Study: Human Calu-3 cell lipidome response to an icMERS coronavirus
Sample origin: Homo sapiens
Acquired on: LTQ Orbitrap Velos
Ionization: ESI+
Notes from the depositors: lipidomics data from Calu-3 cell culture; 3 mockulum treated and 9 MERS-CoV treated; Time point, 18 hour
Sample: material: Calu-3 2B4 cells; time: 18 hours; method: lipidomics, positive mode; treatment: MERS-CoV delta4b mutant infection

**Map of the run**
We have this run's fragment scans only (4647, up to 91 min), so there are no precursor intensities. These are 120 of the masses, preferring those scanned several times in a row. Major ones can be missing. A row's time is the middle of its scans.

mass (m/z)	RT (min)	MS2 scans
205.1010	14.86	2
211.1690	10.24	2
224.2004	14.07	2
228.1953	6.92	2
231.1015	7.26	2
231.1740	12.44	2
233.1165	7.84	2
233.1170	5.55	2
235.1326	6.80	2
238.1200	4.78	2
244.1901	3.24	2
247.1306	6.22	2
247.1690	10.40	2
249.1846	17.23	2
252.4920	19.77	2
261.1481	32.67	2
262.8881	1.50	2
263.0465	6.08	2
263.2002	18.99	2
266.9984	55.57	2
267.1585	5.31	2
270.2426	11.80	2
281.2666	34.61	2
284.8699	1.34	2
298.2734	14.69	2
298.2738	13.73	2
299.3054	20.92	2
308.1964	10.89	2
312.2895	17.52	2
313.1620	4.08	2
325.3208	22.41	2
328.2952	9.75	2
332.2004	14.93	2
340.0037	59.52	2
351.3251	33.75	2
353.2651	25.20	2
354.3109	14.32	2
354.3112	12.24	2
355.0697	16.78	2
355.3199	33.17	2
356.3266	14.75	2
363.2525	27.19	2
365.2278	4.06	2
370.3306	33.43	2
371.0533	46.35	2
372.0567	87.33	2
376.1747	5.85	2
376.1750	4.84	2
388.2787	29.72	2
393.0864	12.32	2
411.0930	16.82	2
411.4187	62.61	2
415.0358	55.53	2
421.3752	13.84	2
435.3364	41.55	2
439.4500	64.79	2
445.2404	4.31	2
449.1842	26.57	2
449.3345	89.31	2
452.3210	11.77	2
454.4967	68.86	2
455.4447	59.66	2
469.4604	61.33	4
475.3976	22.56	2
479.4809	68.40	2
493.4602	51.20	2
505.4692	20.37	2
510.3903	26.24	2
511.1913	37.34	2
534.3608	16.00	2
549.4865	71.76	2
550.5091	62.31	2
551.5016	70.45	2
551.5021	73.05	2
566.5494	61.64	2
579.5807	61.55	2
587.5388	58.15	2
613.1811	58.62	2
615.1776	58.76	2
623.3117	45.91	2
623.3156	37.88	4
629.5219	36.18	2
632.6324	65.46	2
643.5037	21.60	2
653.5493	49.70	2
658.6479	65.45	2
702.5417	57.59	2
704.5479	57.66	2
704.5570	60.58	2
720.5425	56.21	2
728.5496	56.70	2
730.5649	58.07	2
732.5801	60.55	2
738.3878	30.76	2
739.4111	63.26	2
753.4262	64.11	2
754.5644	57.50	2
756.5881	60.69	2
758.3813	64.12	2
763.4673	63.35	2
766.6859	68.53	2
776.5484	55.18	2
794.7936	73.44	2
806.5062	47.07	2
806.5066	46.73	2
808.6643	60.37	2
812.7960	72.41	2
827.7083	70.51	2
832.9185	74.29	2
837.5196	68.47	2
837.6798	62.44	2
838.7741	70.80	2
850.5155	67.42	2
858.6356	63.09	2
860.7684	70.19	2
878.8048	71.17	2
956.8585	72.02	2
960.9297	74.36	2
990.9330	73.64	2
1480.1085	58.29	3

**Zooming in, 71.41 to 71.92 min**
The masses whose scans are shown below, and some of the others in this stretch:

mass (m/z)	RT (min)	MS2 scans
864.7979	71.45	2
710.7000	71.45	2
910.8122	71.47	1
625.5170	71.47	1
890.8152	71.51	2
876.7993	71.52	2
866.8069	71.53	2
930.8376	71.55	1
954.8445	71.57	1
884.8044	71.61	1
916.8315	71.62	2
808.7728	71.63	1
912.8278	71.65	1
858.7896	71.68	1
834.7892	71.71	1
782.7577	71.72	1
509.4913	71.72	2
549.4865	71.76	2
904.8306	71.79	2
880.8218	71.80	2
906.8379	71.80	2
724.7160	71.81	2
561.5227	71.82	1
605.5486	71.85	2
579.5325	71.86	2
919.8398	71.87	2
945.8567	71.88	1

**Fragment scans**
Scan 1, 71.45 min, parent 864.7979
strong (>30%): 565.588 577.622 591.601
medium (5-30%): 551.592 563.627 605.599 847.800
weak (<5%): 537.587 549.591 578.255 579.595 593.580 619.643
Best ion formula, uncertain: C54H106NO6+. This scan alone may not settle the call.

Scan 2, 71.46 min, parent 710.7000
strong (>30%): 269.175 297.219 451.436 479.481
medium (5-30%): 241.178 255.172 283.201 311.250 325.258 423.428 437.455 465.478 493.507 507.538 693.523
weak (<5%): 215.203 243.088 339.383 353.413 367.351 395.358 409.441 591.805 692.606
Best ion formula, uncertain: C45H92NO4+. This scan alone may not settle the call.

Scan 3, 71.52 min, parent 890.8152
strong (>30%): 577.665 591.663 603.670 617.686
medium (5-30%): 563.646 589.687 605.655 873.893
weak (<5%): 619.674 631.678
Composition C56H108NO6+; not identified further. This scan alone may not settle the call.

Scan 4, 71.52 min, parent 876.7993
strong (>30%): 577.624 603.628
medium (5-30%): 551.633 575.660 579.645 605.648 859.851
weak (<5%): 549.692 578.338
Composition C55H106NO6+; not identified further. This scan alone may not settle the call.

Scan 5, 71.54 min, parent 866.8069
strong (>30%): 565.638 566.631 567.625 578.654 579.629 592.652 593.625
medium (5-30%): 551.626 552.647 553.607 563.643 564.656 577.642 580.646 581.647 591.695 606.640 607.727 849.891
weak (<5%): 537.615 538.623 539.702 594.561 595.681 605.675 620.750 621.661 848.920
Best ion formula, uncertain: C54H106NO6+. What was isolated is the M+2 isotope of that ion.

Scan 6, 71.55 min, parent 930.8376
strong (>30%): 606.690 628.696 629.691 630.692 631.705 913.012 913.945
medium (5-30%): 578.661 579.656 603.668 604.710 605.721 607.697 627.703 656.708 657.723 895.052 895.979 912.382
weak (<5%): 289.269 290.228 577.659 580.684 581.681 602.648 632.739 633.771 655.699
Composition C59H110NO6+; not identified further. What was isolated is the M+2 isotope of that ion.

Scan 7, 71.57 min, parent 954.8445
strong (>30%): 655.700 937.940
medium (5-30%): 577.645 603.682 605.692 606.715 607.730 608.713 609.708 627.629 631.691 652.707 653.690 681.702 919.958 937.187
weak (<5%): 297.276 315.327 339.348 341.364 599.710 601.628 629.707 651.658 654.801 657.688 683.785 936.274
Best ion formula, uncertain: C61H112NO6+.

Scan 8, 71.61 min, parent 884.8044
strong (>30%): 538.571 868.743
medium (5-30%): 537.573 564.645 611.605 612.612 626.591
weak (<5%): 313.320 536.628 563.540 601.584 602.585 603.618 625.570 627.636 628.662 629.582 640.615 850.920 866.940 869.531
Best ion formula, uncertain: C57H106NO5+. Another ion of the same compound would help confirm this.

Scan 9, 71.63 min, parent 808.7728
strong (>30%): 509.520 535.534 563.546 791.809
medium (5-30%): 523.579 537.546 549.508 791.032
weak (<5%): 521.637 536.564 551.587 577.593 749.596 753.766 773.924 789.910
Best ion formula, uncertain: C51H102NO5+.

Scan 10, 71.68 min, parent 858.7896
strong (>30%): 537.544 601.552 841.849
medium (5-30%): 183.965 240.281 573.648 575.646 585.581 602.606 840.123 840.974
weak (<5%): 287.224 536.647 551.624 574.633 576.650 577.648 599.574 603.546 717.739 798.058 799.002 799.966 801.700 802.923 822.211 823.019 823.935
Best ion formula, uncertain: C55H104NO5+.

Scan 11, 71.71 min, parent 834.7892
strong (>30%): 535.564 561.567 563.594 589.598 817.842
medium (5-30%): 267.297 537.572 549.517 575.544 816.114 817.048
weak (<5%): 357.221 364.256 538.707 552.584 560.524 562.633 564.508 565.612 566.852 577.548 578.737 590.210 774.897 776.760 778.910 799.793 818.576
Best ion formula, uncertain: C53H104NO5+. This scan alone may not settle the call.

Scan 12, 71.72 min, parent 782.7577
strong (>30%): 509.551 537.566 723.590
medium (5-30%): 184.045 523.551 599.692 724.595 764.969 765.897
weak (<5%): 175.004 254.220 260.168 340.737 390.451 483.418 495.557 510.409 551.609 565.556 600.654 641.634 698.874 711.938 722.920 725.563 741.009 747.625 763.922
Best ion formula, uncertain: C49H100NO5+.

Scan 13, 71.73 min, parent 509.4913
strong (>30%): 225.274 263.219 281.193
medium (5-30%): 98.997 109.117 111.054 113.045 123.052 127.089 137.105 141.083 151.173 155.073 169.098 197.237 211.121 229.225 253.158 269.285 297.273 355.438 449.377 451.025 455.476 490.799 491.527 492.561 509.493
Best ion formula, uncertain: C33H65O3+. This scan alone may not settle the call. Much of the strong signal is not assigned to this ion.

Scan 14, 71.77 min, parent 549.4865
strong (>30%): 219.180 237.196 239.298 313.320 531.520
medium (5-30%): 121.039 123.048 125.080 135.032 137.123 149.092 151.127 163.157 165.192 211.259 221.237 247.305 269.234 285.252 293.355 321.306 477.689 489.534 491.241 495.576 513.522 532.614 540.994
Composition C35H65O4+; not identified further. This scan alone may not settle the call. Much of the strong signal is not assigned to this ion.

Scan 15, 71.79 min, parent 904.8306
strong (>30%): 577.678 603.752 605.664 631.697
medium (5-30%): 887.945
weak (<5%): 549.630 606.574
Best ion formula, uncertain: C57H110NO6+. This scan alone may not settle the call.

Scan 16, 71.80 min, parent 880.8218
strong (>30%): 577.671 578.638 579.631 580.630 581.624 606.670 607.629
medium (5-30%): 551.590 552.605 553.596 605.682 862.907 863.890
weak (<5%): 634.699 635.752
Best ion formula, uncertain: C55H108NO6+. What was isolated is the M+2 isotope of that ion.

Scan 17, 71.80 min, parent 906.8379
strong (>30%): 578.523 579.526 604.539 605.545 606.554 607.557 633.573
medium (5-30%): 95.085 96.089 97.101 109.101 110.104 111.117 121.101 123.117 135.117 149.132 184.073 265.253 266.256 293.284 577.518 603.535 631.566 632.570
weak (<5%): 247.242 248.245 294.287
Best ion formula, uncertain: C57H110NO6+. What was isolated is the M+2 isotope of that ion.

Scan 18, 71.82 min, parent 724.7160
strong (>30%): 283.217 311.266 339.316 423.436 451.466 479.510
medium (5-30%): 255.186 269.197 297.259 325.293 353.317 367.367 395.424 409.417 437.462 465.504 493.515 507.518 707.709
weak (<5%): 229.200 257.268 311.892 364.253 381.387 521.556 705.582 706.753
Best ion formula, uncertain: C46H94NO4+. Much of the strong signal is not assigned to this ion.

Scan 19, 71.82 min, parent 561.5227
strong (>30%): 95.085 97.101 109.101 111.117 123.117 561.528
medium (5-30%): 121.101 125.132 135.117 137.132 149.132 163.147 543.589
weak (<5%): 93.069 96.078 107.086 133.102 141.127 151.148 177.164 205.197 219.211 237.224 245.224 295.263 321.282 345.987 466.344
Ranked ion formulas (unconfirmed): C37H69O3+ 0.86. If C37H69O3+: fragment formulas: 295.263 C19H35O2+, 219.211 C16H27+, 163.147 C12H19+, 149.132 C11H17+, 137.132 C10H17+, 135.117 C10H15+, 125.132 C9H17+, 123.117 C9H15+, 121.101 C9H13+, 111.117 C8H15+, 109.101 C8H13+, 107.086 C8H11+, 97.101 C7H13+, 95.085 C7H11+, 93.069 C7H9+. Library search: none.

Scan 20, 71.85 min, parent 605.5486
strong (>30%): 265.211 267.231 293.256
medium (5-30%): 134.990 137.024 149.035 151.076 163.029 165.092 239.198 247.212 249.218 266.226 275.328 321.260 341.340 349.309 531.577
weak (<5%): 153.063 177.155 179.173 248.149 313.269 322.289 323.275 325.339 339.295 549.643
Best ion formula, uncertain: C39H73O4+.

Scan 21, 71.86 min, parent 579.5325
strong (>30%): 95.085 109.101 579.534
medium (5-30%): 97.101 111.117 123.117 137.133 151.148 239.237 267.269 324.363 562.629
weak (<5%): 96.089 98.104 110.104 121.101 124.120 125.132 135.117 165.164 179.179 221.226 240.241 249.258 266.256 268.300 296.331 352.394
Best ion formula, uncertain: C37H71O4+.
Peak assignments:
- 95.085 C7H11+
- 97.101 C7H13+
- 109.101 C8H13+
- 111.117 C8H15+
- 123.117 C9H15+
- 125.132 C9H17+
- 137.133 C10H17+
- 151.148 C11H19+
- 165.164 C12H21+
- 221.226 C16H29+
- 239.237 C16H31O+
- 249.258 C18H33+
- 267.269 C18H35O+
- 579.534 C37H71O4+ precursor

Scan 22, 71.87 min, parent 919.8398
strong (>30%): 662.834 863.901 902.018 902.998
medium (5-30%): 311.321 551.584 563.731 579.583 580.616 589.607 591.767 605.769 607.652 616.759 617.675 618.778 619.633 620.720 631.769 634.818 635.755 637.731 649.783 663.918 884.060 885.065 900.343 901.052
Best ion formula, uncertain: C57H111N2O6+. Another ion of the same compound would help confirm this.

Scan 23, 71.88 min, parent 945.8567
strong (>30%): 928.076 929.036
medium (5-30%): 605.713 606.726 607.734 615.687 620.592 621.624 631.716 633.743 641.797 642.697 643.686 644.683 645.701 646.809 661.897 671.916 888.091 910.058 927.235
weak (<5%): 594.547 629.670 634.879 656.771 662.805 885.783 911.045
Best ion formula, uncertain: C59H113N2O6+. Another ion of the same compound would help confirm this.

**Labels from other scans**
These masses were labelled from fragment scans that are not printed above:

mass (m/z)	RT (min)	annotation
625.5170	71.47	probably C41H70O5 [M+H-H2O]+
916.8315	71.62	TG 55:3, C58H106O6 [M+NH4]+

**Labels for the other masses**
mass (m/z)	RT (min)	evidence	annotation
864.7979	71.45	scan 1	tentatively C54H106NO6+
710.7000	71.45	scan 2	tentatively C45H92NO4+
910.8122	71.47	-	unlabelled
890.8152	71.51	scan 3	probably C56H108NO6+
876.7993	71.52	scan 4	probably C55H106NO6+
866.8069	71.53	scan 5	perhaps an isotope peak of C54H106NO6+
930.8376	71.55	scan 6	perhaps an isotope peak of C59H110NO6+
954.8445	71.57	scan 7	tentatively C61H112NO6+
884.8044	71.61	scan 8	tentatively C57H106NO5+
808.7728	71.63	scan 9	tentatively C51H102NO5+
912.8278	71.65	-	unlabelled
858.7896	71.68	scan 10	tentatively C55H104NO5+
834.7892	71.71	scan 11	tentatively C53H104NO5+
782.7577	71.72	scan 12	tentatively C49H100NO5+
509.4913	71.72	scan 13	tentatively C33H65O3+ (the spectrum may be mixed)
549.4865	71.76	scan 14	probably C35H65O4+ (the spectrum may be mixed)
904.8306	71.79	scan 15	tentatively C57H110NO6+
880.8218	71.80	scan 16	perhaps an isotope peak of C55H108NO6+
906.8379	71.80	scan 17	perhaps an isotope peak of C57H110NO6+
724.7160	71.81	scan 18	tentatively C46H94NO4+ (the spectrum may be mixed)
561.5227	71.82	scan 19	unlabelled
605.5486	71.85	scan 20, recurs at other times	tentatively C39H73O4+ (perhaps background, or a peak's tail)
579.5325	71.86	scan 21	tentatively C37H71O4+
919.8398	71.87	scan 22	tentatively C57H111N2O6+
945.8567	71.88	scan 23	tentatively C59H113N2O6+